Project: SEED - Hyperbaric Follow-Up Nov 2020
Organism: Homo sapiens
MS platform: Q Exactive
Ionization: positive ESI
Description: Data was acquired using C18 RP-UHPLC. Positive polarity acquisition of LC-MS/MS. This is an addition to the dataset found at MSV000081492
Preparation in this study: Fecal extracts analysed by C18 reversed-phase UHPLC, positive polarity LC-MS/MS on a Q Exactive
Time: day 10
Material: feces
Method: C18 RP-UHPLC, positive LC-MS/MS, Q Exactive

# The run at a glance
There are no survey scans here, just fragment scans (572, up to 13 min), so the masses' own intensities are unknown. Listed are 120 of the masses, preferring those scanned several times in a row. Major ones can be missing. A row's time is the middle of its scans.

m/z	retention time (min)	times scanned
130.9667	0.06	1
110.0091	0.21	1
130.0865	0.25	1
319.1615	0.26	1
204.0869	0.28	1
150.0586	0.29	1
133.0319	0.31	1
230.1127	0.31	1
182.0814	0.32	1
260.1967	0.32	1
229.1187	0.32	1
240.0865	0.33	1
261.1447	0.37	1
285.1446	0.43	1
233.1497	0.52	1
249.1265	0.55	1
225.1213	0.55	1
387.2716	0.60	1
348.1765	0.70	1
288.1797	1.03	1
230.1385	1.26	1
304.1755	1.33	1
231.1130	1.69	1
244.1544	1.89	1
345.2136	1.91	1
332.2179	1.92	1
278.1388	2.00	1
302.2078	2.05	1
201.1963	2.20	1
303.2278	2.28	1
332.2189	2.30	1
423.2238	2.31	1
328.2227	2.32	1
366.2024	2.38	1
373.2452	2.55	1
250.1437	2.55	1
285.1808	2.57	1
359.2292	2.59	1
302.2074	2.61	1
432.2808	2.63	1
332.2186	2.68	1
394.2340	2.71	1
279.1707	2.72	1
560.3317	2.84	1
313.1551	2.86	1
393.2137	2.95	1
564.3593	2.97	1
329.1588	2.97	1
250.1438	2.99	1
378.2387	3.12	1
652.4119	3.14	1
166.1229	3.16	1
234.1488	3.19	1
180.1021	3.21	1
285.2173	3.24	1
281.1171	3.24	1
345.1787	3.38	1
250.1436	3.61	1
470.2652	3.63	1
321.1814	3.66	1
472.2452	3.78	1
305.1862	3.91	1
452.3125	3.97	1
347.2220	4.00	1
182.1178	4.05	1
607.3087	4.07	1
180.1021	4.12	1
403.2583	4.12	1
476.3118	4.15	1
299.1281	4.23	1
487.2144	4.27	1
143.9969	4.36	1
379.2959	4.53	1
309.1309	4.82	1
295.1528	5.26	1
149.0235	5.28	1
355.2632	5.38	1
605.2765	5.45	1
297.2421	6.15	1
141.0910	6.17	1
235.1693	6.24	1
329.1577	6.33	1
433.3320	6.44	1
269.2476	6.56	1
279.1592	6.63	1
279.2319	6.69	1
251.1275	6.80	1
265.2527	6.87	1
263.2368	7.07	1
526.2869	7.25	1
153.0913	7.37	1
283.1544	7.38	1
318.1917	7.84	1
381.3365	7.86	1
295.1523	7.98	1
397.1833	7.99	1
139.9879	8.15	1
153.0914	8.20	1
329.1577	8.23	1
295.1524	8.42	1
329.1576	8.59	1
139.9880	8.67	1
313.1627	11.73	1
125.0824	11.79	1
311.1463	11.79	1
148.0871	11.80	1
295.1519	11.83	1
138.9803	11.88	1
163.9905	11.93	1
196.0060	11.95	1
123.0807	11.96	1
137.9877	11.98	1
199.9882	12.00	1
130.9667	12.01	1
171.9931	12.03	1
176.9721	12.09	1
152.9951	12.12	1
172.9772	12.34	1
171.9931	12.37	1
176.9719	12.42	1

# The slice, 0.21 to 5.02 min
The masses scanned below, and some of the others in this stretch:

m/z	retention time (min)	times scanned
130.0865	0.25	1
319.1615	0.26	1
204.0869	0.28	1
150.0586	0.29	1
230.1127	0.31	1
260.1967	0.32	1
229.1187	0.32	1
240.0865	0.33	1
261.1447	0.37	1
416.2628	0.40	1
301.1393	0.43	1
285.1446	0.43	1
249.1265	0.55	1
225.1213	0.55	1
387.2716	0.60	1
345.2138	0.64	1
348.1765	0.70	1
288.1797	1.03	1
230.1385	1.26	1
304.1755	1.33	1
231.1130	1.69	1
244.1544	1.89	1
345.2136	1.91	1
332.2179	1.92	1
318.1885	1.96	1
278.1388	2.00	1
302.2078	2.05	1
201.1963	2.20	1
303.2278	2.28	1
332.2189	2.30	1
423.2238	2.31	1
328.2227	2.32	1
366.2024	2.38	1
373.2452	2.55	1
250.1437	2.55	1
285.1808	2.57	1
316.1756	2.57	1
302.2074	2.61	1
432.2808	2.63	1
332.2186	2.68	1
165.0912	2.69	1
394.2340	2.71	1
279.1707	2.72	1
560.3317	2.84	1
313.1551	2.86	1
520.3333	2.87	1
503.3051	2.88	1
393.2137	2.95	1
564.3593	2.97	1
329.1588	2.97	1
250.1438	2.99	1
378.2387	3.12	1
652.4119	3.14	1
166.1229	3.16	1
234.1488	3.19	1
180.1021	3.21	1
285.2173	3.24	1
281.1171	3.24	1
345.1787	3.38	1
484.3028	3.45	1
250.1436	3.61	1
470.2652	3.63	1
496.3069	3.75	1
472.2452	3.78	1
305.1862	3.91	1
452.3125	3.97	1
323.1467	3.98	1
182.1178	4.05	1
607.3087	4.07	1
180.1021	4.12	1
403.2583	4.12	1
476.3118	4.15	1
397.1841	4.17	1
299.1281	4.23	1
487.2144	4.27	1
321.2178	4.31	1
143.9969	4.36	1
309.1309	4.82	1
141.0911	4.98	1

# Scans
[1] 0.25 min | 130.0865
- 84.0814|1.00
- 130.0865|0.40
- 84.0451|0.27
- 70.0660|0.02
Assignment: [M+H]+ of C6H11NO2; best candidate, uncertain: Pipecolic acid, O=C(O)C1CCCCN1. Confidence 0.70. Class: Carboxylic acids and derivatives.
Ranked candidates for C6H11NO2 [M+H]+:
  70% Pipecolic acid, O=C(O)C1CCCCN1
  30% other
Annotated peaks:
  130.0865 = precursor
  84.0814 = C5H10N+
  84.0451 = C4H6NO+

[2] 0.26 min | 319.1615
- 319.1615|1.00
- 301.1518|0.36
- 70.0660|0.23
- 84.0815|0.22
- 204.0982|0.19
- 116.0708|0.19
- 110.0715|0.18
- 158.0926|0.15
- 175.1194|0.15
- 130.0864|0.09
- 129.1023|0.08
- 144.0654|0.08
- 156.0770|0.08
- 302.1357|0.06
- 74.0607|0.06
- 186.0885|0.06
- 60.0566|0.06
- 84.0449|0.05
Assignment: Ion C12H23N4O6+, likely [M+H]+ of C12H22N4O6; structure open. Confidence 0.74.
Annotated peaks:
  319.1615 = precursor
  302.1357 = C12H20N3O6+
  301.1518 = C12H21N4O5+
  204.0982 = C7H14N3O4+
  186.0885 = C7H12N3O3+
  175.1194 = C6H15N4O2+
  158.0926 = C6H12N3O2+
  156.0770 = C6H10N3O2+
  144.0654 = C6H10NO3+
  130.0864 = C6H12NO2+
  129.1023 = C6H13N2O+
  116.0708 = C5H10NO2+
  110.0715 = C5H8N3+
  84.0815 = C5H10N+
  84.0449 = C4H6NO+
  74.0607 = C3H8NO+
  70.0660 = C4H8N+

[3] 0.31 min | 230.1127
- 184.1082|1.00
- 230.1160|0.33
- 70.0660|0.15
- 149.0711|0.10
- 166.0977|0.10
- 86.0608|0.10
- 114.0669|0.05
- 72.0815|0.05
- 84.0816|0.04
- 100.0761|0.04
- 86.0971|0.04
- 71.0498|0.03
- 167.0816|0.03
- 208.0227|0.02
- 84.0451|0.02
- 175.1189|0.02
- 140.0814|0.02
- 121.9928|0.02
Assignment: Ion C9H16N3O4+, likely [M+H]+ of C9H15N3O4; structure open. Confidence 0.88. Class: Carboxylic acids and derivatives.
Annotated peaks:
  230.1160 = precursor
  184.1082 = C8H14N3O2+
  166.0977 = C8H12N3O+
  149.0711 = C8H9N2O+
  114.0669 = C4H8N3O+
  100.0761 = C5H10NO+
  86.0608 = C4H8NO+
  84.0816 = C5H10N+
  72.0815 = C4H10N+
  70.0660 = C4H8N+

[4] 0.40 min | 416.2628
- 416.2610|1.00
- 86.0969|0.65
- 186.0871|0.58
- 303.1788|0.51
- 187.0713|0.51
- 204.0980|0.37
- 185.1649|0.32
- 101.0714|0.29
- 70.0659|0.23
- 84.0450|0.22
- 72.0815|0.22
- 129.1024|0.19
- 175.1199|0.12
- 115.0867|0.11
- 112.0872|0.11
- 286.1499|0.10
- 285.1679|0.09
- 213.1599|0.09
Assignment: Small ions: 129.1024 C6H13N2O+, 115.0867 C5H11N2O+, 112.0872 C5H10N3+, 101.0714 C4H9N2O+, 86.0969 C5H12N+, 84.0450 C4H6NO+, 72.0815 C4H10N+, 70.0659 C4H8N+. Formula: undetermined. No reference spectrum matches.

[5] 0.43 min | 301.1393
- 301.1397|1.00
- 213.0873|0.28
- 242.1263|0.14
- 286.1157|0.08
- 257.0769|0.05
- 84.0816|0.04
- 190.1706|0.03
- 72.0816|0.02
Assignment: Ion C13H21N2O6+, likely [M+H]+ of C13H20N2O6; structure open. Confidence 0.84. Class: Carboxylic acids and derivatives.
Annotated peaks:
  301.1397 = precursor
  286.1157 = C12H18N2O6+•
  257.0769 = C10H13N2O6+
  242.1263 = C11H18N2O4+•
  213.0873 = C9H13N2O4+
  84.0816 = C5H10N+
  72.0816 = C4H10N+

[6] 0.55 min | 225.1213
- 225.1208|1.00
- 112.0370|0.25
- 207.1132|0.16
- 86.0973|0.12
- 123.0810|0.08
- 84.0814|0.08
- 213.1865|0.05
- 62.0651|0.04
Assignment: Ion formula probably C9H18N2NaO3+. Confidence 0.55.
Annotated peaks:
  225.1208 = precursor
  123.0810 = C8H11O+
  112.0370 = C3H7NNaO2+
  86.0973 = C5H12N+
  84.0814 = C5H10N+

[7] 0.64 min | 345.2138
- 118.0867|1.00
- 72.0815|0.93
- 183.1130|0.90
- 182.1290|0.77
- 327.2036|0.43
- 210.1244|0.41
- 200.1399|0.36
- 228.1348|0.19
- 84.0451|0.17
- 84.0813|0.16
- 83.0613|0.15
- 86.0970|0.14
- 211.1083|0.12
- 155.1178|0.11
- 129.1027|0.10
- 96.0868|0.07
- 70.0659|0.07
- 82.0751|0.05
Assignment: Tentatively Gln-Val-Val, CC(C)C(NC(=O)C(NC(=O)C(N)CCC(N)=O)C(C)C)C(=O)O or a related isomer (C15H28N4O5, [M+H]+). Confidence 0.51.
Ranked candidates for C15H28N4O5 [M+H]+:
  39% Gln-Val-Val, CC(C)C(NC(=O)C(NC(=O)C(N)CCC(N)=O)C(C)C)C(=O)O
  61% other
Annotated peaks:
  327.2036 = C15H27N4O4+
  228.1348 = C10H18N3O3+
  211.1083 = C10H15N2O3+
  210.1244 = C10H16N3O2+
  200.1399 = C9H18N3O2+
  183.1130 = C9H15N2O2+
  182.1290 = C9H16N3O+
  155.1178 = C8H15N2O+
  129.1027 = C6H13N2O+
  118.0867 = C5H12NO2+
  86.0970 = C5H12N+
  84.0813 = C5H10N+
  84.0451 = C4H6NO+
  83.0613 = C4H7N2+
  72.0815 = C4H10N+
  70.0659 = C4H8N+

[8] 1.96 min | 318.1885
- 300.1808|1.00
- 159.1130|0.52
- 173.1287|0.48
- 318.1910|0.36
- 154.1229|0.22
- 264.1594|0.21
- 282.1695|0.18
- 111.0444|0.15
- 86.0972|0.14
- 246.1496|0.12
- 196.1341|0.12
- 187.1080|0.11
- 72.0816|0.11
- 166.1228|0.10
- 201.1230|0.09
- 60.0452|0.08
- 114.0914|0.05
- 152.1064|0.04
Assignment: Small ions: 173.1287 C8H17N2O2+, 166.1228 C10H16NO+, 159.1130 C7H15N2O2+, 154.1229 C9H16NO+, 111.0444 C6H7O2+, 86.0972 C5H12N+. Formula: undetermined. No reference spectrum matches.

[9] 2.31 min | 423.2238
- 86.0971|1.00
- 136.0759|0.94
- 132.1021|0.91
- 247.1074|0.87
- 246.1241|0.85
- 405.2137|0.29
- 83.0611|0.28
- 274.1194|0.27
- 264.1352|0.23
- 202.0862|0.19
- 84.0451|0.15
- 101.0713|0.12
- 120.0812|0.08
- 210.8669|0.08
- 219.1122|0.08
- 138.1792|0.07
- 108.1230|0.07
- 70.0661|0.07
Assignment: Ion C20H31N4O6+, likely [M+H]+ of C20H30N4O6; structure open. Confidence 0.98. Class: Polypeptides.
Ranked candidates for C20H30N4O6 [M+H]+:
  17% Gln-Tyr-Leu, CC(C)CC(NC(=O)C(Cc1ccc(O)cc1)NC(=O)C(N)CCC(N)=O)C(=O)O
  14% Gln-Tyr-Ile, CCC(C)C(NC(=O)C(Cc1ccc(O)cc1)NC(=O)C(N)CCC(N)=O)C(=O)O
  69% other
Annotated peaks:
  405.2137 = C20H29N4O5+
  274.1194 = C14H16N3O3+
  264.1352 = C13H18N3O3+
  247.1074 = C13H15N2O3+
  246.1241 = C13H16N3O2+
  202.0862 = C12H12NO2+
  136.0759 = C8H10NO+
  132.1021 = C6H14NO2+
  120.0812 = C8H10N+
  101.0713 = C4H9N2O+
  86.0971 = C5H12N+
  84.0451 = C4H6NO+
  83.0611 = C4H7N2+
  70.0661 = C4H8N+

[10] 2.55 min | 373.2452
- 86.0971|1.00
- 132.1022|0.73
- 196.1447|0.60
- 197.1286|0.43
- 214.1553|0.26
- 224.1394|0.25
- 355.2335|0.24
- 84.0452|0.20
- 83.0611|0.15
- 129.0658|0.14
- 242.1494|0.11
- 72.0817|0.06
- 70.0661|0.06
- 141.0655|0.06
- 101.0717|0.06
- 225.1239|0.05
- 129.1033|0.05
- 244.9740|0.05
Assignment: Ion C17H33N4O5+, likely [M+H]+ of C17H32N4O5; structure open. Confidence 0.99.
Ranked candidates for C17H32N4O5 [M+H]+:
  13% Gln-Ile-Leu, CCC(C)C(NC(=O)C(N)CCC(N)=O)C(=O)NC(CC(C)C)C(=O)O
  12% Gln-Leu-Leu, CC(C)CC(NC(=O)C(CC(C)C)NC(=O)C(N)CCC(N)=O)C(=O)O
  8% Gln-Leu-Ile, CCC(C)C(NC(=O)C(CC(C)C)NC(=O)C(N)CCC(N)=O)C(=O)O
  6% Gln-Ile-Ile, CCC(C)C(NC(=O)C(NC(=O)C(N)CCC(N)=O)C(C)CC)C(=O)O
  61% other
Annotated peaks:
  355.2335 = C17H31N4O4+
  225.1239 = C11H17N2O3+
  224.1394 = C11H18N3O2+
  214.1553 = C10H20N3O2+
  197.1286 = C10H17N2O2+
  196.1447 = C10H18N3O+
  141.0655 = C6H9N2O2+
  132.1022 = C6H14NO2+
  129.1033 = C6H13N2O+
  129.0658 = C5H9N2O2+
  101.0717 = C4H9N2O+
  86.0971 = C5H12N+
  84.0452 = C4H6NO+
  83.0611 = C4H7N2+
  72.0817 = C4H10N+
  70.0661 = C4H8N+

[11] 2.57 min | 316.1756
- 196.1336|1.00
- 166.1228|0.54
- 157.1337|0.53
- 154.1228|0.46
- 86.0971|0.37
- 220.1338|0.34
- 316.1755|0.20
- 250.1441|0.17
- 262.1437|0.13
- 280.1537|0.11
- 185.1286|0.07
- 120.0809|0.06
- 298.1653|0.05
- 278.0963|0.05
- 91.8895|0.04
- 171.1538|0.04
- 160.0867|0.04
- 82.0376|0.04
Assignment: Ion C15H26NO6+, likely [M+H]+ of C15H25NO6; structure open. Confidence 0.83.
Annotated peaks:
  316.1755 = precursor
  298.1653 = C15H24NO5+
  262.1437 = C15H20NO3+
  250.1441 = C14H20NO3+
  220.1338 = C13H18NO2+
  196.1336 = C11H18NO2+
  166.1228 = C10H16NO+
  154.1228 = C9H16NO+
  120.0809 = C8H10N+
  86.0971 = C5H12N+

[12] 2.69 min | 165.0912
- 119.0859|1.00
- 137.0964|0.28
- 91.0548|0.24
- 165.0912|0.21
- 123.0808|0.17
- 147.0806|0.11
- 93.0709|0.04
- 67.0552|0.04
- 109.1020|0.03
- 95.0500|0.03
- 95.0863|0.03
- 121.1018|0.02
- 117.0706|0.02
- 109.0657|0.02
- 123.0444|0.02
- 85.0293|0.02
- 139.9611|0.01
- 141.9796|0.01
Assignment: Ion C10H13O2+, likely [M+H]+ of C10H12O2; structure open. Confidence 0.84.
Annotated peaks:
  165.0912 = precursor
  147.0806 = C10H11O+
  137.0964 = C9H13O+
  123.0808 = C8H11O+
  119.0859 = C9H11+
  93.0709 = C7H9+
  91.0548 = C7H7+

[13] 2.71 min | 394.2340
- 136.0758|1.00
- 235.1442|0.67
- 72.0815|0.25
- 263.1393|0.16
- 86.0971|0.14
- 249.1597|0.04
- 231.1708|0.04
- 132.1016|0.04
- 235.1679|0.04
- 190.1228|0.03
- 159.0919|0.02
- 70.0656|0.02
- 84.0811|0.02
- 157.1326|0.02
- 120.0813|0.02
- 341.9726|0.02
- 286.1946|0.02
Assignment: Tentatively Tyr-Leu-Val, CC(C)CC(NC(=O)C(N)Cc1ccc(O)cc1)C(=O)NC(C(=O)O)C(C)C or a related isomer (C20H31N3O5, [M+H]+). Confidence 0.52. Class: Carboxylic acids and derivatives.
Ranked candidates for C20H31N3O5 [M+H]+:
  35% Tyr-Leu-Val, CC(C)CC(NC(=O)C(N)Cc1ccc(O)cc1)C(=O)NC(C(=O)O)C(C)C
  5% Tyr-Ile-Val, CCC(C)C(NC(=O)C(N)Cc1ccc(O)cc1)C(=O)NC(C(=O)O)C(C)C
  4% Tyr-Val-Leu, CC(C)CC(NC(=O)C(NC(=O)C(N)Cc1ccc(O)cc1)C(C)C)C(=O)O
  56% other
Annotated peaks:
  263.1393 = C14H19N2O3+
  249.1597 = C14H21N2O2+
  235.1442 = C13H19N2O2+
  231.1708 = C11H23N2O3+
  136.0758 = C8H10NO+
  132.1016 = C6H14NO2+
  86.0971 = C5H12N+
  72.0815 = C4H10N+

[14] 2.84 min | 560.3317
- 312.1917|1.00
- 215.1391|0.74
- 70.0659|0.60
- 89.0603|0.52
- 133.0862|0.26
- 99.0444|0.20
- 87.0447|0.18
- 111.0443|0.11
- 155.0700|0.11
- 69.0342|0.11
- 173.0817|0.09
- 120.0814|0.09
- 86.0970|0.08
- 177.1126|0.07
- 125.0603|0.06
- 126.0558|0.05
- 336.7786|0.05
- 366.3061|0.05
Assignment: Small ions: 133.0862 C6H13O3+, 126.0558 C6H8NO2+, 125.0603 C7H9O2+, 120.0814 C8H10N+, 111.0443 C6H7O2+, 99.0444 C5H7O2+, 89.0603 C4H9O2+, 87.0447 C4H7O2+, 86.0970 C5H12N+, 70.0659 C4H8N+, 69.0342 C4H5O+. Formula: undetermined. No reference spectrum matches.

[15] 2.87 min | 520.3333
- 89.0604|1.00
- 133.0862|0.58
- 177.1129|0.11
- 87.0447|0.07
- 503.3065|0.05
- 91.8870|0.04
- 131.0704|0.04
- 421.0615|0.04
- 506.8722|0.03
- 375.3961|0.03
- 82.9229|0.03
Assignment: Level 2: undecaethylene glycol | C22H46O12 | [M+NH4]+ | OCCOCCOCCOCCOCCOCCOCCOCCOCCOCCOCCO. Compound class: Organic oxygen compounds / Organooxygen compounds.
Annotated peaks:
  503.3065 = C22H47O12+
  177.1129 = C8H17O4+
  133.0862 = C6H13O3+
  131.0704 = C6H11O3+
  89.0604 = C4H9O2+
  87.0447 = C4H7O2+

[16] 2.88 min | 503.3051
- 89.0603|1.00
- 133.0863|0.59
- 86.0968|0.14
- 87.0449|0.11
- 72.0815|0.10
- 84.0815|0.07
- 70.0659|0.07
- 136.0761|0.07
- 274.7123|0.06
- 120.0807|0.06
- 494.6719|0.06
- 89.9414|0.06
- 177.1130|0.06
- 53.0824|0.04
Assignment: Appears at about the same time as scan 15, and the two masses fit one molecule, C22H46O12, as [M+NH4]+ there and [M+H]+ here. Going by this scan only: Small ions: 136.0761 C8H10NO+, 133.0863 C6H13O3+, 120.0807 C8H10N+, 89.0603 C4H9O2+, 86.0968 C5H12N+, 84.0815 C5H10N+, 72.0815 C4H10N+. Formula: undetermined. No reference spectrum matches.

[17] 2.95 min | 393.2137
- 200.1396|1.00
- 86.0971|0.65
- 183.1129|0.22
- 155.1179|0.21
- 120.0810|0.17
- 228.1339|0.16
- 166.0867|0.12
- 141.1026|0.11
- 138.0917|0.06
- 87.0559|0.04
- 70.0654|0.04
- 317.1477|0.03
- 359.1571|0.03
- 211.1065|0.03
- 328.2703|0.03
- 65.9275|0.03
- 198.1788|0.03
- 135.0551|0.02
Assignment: Ion C19H29N4O5+, likely [M+H]+ of C19H28N4O5; structure open. Confidence 1.00. Class: Polypeptides.
Ranked candidates for C19H28N4O5 [M+H]+:
  6% Asn-Ile-Phe, CCC(C)C(NC(=O)C(N)CC(N)=O)C(=O)NC(Cc1ccccc1)C(=O)O
  5% Asn-Leu-Phe, CC(C)CC(NC(=O)C(N)CC(N)=O)C(=O)NC(Cc1ccccc1)C(=O)O
  89% other
Annotated peaks:
  228.1339 = C10H18N3O3+
  200.1396 = C9H18N3O2+
  183.1129 = C9H15N2O2+
  166.0867 = C9H12NO2+
  155.1179 = C8H15N2O+
  141.1026 = C7H13N2O+
  138.0917 = C8H12NO+
  120.0810 = C8H10N+
  87.0559 = C3H7N2O+
  86.0971 = C5H12N+

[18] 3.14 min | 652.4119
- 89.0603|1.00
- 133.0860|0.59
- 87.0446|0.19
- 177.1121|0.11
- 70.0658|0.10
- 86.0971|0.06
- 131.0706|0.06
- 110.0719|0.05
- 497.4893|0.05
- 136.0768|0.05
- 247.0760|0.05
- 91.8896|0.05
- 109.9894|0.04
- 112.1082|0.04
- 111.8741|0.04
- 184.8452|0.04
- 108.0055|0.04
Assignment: [M+NH4]+ of C28H58O15, probably HO-PEG14-OH, OCCOCCOCCOCCOCCOCCOCCOCCOCCOCCOCCOCCOCCOCCO. Confidence 0.83. Class: Organooxygen compounds.
Ranked candidates for C28H58O15 [M+NH4]+:
  83% HO-PEG14-OH, OCCOCCOCCOCCOCCOCCOCCOCCOCCOCCOCCOCCOCCOCCO
  17% other
Annotated peaks:
  247.0760 = C17H11O2+
  177.1121 = C8H17O4+
  133.0860 = C6H13O3+
  131.0706 = C6H11O3+
  89.0603 = C4H9O2+
  87.0446 = C4H7O2+

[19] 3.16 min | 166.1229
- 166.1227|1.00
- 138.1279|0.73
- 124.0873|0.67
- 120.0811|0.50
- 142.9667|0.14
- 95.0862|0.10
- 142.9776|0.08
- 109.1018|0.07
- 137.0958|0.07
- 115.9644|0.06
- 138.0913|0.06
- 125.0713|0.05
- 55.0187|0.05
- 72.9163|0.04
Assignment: Ion formula probably C10H16NO+. Confidence 0.87.
Annotated peaks:
  166.1227 = precursor
  138.1279 = C9H16N+
  138.0913 = C8H12NO+
  137.0958 = C9H13O+
  120.0811 = C8H10N+
  109.1018 = C8H13+
  95.0862 = C7H11+
  55.0187 = C3H3O+

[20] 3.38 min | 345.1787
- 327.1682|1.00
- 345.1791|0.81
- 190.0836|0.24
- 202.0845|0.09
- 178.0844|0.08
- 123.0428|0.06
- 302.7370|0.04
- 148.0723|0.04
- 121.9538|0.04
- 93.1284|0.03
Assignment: Mass differences fit H2O to 327.1682. Tentative formulas, best first: C17H26N2NaO4+ 0.15. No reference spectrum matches.

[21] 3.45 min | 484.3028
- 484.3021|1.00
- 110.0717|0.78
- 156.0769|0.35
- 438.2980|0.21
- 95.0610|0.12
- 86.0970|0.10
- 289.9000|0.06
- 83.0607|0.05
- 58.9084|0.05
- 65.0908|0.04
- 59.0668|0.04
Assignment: Ion C24H42N3O7+, likely [M+H]+ of C24H41N3O7; structure open. Confidence 0.81. Class: Carboxylic acids and derivatives.
Ranked candidates for C24H41N3O7 [M+H]+:
  11% CC(CCCCCCCCCC(=O)NC(Cc1cnc[nH]1)C(=O)O)OC1OC(C)C(O)CC1O (in silico)
  89% other
Annotated peaks:
  484.3021 = precursor
  438.2980 = C23H40N3O5+
  156.0769 = C6H10N3O2+
  110.0717 = C5H8N3+
  95.0610 = C5H7N2+
  86.0970 = C5H12N+
  83.0607 = C4H7N2+

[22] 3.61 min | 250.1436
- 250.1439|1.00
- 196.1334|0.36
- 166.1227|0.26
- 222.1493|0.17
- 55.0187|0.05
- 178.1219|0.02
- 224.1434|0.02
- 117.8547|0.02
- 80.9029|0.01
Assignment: Ion formula probably C14H20NO3+. Confidence 0.72.
Annotated peaks:
  250.1439 = precursor
  222.1493 = C13H20NO2+
  196.1334 = C11H18NO2+
  166.1227 = C10H16NO+
  55.0187 = C3H3O+

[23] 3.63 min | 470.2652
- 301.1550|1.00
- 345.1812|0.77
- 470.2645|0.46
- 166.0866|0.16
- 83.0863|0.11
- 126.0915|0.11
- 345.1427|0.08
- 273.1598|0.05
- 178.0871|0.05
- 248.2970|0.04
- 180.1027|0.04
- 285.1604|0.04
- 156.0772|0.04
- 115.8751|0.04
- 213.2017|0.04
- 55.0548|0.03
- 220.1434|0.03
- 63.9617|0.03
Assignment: Tentative formulas, best first: C26H36N3O5+ 0.55. If right, neutral C26H35N3O5, [M+H]+. If C26H36N3O5+: fragment formulas: 345.1812 C19H25N2O4+, 301.1550 C17H21N2O3+, 285.1604 C17H21N2O2+, 273.1598 C16H21N2O2+, 180.1027 C10H14NO2+, 178.0871 C10H12NO2+, 166.0866 C9H12NO2+, 126.0915 C7H12NO+, 83.0863 C6H11+. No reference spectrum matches.

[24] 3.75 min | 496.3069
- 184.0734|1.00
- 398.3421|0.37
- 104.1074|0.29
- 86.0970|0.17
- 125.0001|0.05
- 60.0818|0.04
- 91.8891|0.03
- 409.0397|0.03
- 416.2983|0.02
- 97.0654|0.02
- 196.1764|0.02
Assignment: Small ions: 104.1074 C5H14NO+, 86.0970 C5H12N+. Formula: undetermined. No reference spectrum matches.

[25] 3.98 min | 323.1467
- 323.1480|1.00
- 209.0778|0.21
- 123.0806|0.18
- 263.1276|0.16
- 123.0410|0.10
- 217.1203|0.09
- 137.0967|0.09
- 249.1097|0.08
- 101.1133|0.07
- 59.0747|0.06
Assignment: Ion formula probably C15H24NaO6+. Confidence 0.73.
Annotated peaks:
  323.1480 = precursor
  263.1276 = C15H19O4+
  249.1097 = C12H18NaO4+
  217.1203 = C12H18NaO2+
  137.0967 = C9H13O+
  123.0806 = C8H11O+
  123.0410 = C5H8NaO2+

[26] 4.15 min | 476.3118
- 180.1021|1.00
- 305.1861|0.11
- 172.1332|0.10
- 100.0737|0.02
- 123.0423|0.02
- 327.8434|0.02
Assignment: Ion formula probably C26H42N3O5+. Confidence 0.57.
Annotated peaks:
  305.1861 = C17H25N2O3+
  180.1021 = C10H14NO2+
  172.1332 = C9H18NO2+

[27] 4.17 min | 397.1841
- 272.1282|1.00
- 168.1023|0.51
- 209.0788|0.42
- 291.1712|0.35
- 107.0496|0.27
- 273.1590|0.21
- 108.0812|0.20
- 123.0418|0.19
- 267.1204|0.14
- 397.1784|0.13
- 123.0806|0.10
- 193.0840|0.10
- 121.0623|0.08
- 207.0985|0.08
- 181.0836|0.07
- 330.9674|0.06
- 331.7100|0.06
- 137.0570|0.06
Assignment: Small ions: 123.0806 C8H11O+, 108.0812 C7H10N+, 107.0496 C7H7O+. Formula: undetermined. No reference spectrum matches.

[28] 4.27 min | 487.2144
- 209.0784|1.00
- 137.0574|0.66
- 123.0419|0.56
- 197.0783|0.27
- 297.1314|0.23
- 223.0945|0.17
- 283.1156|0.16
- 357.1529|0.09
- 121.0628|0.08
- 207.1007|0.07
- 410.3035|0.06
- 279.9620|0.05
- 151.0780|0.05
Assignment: Tentative formulas, best first: C21H36NaO11+ 0.50. If right, neutral C21H36O11, [M+Na]+. If C21H36NaO11+: fragment formulas: 357.1529 C15H26NaO8+, 297.1314 C13H22NaO6+, 283.1156 C12H20NaO6+, 223.0945 C10H16NaO4+, 209.0784 C9H14NaO4+, 197.0783 C8H14NaO4+, 137.0574 C6H10NaO2+, 123.0419 C5H8NaO2+, 121.0628 C6H10NaO+. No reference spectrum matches.

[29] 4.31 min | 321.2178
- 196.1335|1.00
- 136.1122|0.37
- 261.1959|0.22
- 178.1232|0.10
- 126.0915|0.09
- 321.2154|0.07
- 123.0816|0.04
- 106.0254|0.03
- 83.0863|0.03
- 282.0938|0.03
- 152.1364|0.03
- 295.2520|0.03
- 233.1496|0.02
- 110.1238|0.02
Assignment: Ion formula probably C18H29N2O3+. Confidence 0.81.
Annotated peaks:
  321.2154 = precursor
  261.1959 = C16H25N2O+
  196.1335 = C11H18NO2+
  178.1232 = C11H16NO+
  136.1122 = C9H14N+
  126.0915 = C7H12NO+

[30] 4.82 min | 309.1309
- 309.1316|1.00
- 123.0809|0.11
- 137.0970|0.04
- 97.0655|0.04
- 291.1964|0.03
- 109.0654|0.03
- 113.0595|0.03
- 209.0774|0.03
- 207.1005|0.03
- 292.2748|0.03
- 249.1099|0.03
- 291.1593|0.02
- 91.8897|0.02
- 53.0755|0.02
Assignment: Ion formula probably C14H22NaO6+. Confidence 0.78.
Ranked candidates for C14H22O6 [M+Na]+:
  10% Botcinin H, CC(=O)OC1C(C)C(=O)OC2C(C)C(O)C(C)OC12C
  7% C=CCOC1OC(C)C2OC(C)(C)OC2C1OC(C)=O
  5% C=C(C)C(=O)OCCOCCOCCOC(=O)C(=C)C
  78% other
Annotated peaks:
  309.1316 = precursor
  249.1099 = C12H18NaO4+
  207.1005 = C10H16NaO3+
  137.0970 = C9H13O+
  123.0809 = C8H11O+
  113.0595 = C6H9O2+
  109.0654 = C7H9O+
  97.0655 = C6H9O+

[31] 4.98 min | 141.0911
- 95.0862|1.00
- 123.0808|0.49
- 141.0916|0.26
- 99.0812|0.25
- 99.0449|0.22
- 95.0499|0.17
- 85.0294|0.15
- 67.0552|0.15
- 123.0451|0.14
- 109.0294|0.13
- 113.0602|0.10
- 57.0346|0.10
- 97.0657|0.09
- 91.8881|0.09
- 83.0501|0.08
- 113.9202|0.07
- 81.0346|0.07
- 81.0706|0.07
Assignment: Ion C8H13O2+, likely [M+H]+ of C8H12O2; structure open. Confidence 0.77.
Annotated peaks:
  141.0916 = precursor
  123.0808 = C8H11O+
  113.0602 = C6H9O2+
  99.0812 = C6H11O+
  99.0449 = C5H7O2+
  97.0657 = C6H9O+
  95.0862 = C7H11+
  95.0499 = C6H7O+
  85.0294 = C4H5O2+
  83.0501 = C5H7O+
  81.0706 = C6H9+
  81.0346 = C5H5O+
  67.0552 = C5H7+
  57.0346 = C3H5O+

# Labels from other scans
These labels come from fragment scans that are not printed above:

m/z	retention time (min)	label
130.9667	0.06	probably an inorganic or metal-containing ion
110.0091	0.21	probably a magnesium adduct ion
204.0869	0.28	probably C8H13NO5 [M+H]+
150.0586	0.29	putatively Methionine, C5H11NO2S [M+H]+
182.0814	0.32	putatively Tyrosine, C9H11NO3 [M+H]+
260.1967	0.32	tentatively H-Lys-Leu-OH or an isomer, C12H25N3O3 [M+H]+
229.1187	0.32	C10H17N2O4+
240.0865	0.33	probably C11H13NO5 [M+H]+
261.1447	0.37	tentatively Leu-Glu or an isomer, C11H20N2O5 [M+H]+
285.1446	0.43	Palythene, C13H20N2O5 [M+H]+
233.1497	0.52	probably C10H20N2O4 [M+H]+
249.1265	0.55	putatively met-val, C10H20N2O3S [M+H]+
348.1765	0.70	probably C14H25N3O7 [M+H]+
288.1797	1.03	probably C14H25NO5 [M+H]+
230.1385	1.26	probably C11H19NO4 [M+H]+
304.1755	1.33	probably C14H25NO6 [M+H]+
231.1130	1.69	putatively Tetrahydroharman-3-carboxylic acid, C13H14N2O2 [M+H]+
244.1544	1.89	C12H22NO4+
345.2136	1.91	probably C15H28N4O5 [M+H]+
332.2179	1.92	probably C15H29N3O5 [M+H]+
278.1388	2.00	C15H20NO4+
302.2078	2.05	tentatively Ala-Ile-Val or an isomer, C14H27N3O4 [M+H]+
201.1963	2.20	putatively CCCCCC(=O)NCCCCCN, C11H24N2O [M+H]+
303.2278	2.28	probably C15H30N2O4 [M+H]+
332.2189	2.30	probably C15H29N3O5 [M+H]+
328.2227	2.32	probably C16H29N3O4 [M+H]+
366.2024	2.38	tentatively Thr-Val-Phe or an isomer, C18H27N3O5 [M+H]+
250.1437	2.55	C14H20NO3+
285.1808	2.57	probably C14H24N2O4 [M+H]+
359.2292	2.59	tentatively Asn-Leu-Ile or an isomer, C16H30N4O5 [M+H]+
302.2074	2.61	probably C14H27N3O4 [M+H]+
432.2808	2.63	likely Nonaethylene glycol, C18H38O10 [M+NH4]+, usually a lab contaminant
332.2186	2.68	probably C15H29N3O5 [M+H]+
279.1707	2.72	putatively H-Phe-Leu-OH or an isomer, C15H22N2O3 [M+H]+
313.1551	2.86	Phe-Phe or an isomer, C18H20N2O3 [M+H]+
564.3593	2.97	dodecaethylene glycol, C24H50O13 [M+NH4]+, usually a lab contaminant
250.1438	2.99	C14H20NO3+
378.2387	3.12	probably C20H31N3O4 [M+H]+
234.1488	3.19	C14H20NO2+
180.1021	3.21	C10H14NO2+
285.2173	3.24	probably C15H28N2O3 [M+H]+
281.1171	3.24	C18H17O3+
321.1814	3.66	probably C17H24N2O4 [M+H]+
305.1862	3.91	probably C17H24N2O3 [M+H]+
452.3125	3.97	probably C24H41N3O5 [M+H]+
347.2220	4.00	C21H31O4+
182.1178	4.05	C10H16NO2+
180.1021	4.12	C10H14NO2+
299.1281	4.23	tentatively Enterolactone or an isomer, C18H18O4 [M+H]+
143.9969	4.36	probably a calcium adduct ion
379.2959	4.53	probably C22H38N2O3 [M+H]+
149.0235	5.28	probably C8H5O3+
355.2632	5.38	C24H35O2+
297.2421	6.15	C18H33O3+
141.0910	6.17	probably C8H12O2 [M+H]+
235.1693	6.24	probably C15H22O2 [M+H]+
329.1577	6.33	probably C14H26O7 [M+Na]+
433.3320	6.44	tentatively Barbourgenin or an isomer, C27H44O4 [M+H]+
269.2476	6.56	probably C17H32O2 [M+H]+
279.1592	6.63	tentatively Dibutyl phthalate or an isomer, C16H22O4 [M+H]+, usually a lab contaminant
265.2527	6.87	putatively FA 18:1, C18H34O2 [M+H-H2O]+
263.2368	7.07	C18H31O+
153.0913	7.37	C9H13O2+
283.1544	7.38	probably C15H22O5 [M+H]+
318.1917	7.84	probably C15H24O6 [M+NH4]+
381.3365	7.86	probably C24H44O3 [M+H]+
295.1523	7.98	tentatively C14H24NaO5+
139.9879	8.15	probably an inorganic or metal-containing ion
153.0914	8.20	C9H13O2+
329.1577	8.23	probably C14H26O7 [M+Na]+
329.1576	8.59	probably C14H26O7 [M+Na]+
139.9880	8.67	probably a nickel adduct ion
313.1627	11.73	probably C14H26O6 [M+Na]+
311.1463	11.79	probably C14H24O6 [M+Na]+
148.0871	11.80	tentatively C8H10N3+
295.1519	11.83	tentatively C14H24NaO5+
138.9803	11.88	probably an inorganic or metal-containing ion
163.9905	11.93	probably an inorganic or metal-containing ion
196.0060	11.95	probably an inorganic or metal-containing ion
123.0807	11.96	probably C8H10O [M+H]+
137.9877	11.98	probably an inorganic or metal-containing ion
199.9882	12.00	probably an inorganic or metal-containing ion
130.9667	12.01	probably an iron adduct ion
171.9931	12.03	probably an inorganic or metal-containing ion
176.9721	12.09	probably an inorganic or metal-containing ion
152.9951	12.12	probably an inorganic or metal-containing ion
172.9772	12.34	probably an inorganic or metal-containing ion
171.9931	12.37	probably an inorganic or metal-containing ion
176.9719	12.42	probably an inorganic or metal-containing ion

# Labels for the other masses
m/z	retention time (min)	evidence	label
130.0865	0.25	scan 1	tentatively Pipecolic acid, C6H11NO2 [M+H]+
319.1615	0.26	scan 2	probably C12H22N4O6 [M+H]+
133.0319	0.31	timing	probably [M+H-NH3]+ of the molecule that gives 150.0586 (putatively Methionine)
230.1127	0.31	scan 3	probably C9H15N3O4 [M+H]+
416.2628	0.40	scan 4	unknown
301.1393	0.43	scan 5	probably C13H20N2O6 [M+H]+
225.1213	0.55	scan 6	tentatively C9H18N2NaO3+
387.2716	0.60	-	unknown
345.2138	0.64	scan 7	tentatively Gln-Val-Val or an isomer, C15H28N4O5 [M+H]+
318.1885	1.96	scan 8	unknown
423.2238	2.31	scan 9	probably C20H30N4O6 [M+H]+
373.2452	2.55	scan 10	probably C17H32N4O5 [M+H]+
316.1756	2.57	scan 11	probably C15H25NO6 [M+H]+
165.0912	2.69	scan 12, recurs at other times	probably C10H12O2 [M+H]+ (perhaps background, or a peak's tail)
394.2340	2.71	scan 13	tentatively Tyr-Leu-Val or an isomer, C20H31N3O5 [M+H]+
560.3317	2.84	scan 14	unknown
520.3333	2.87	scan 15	putatively undecaethylene glycol, C22H46O12 [M+NH4]+, usually a lab contaminant
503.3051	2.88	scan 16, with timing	probably [M+H]+ of the molecule that gives 520.3333 (putatively undecaethylene glycol), usually a lab contaminant
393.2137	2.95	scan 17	probably C19H28N4O5 [M+H]+
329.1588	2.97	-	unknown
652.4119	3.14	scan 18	likely HO-PEG14-OH, C28H58O15 [M+NH4]+, usually a lab contaminant
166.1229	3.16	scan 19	tentatively C10H16NO+
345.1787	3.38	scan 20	unknown
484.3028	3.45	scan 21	probably C24H41N3O7 [M+H]+
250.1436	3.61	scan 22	tentatively C14H20NO3+
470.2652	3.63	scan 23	unknown
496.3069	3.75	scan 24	unknown
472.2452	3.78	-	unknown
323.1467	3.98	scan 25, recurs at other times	tentatively C15H24NaO6+ (perhaps background, or a peak's tail)
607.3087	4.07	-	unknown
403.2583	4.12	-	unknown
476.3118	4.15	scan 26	tentatively C26H42N3O5+
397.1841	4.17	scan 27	unknown
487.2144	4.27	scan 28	unknown
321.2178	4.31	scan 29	tentatively C18H29N2O3+
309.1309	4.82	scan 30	tentatively C14H22NaO6+
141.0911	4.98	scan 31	probably C8H12O2 [M+H]+
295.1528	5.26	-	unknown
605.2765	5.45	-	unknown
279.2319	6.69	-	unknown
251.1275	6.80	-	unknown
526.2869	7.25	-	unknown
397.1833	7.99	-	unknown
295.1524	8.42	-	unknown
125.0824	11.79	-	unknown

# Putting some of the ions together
- At 0.29 min, 2 masses probably come from one molecule, putatively Methionine (C5H11NO2S): 150.0586 [M+H]+ and 133.0319 [M+H-NH3]+.
- At 2.87 min, 2 masses probably come from one molecule, putatively undecaethylene glycol (C22H46O12), usually a lab contaminant: 520.3333 [M+NH4]+ and 503.3051 [M+H]+.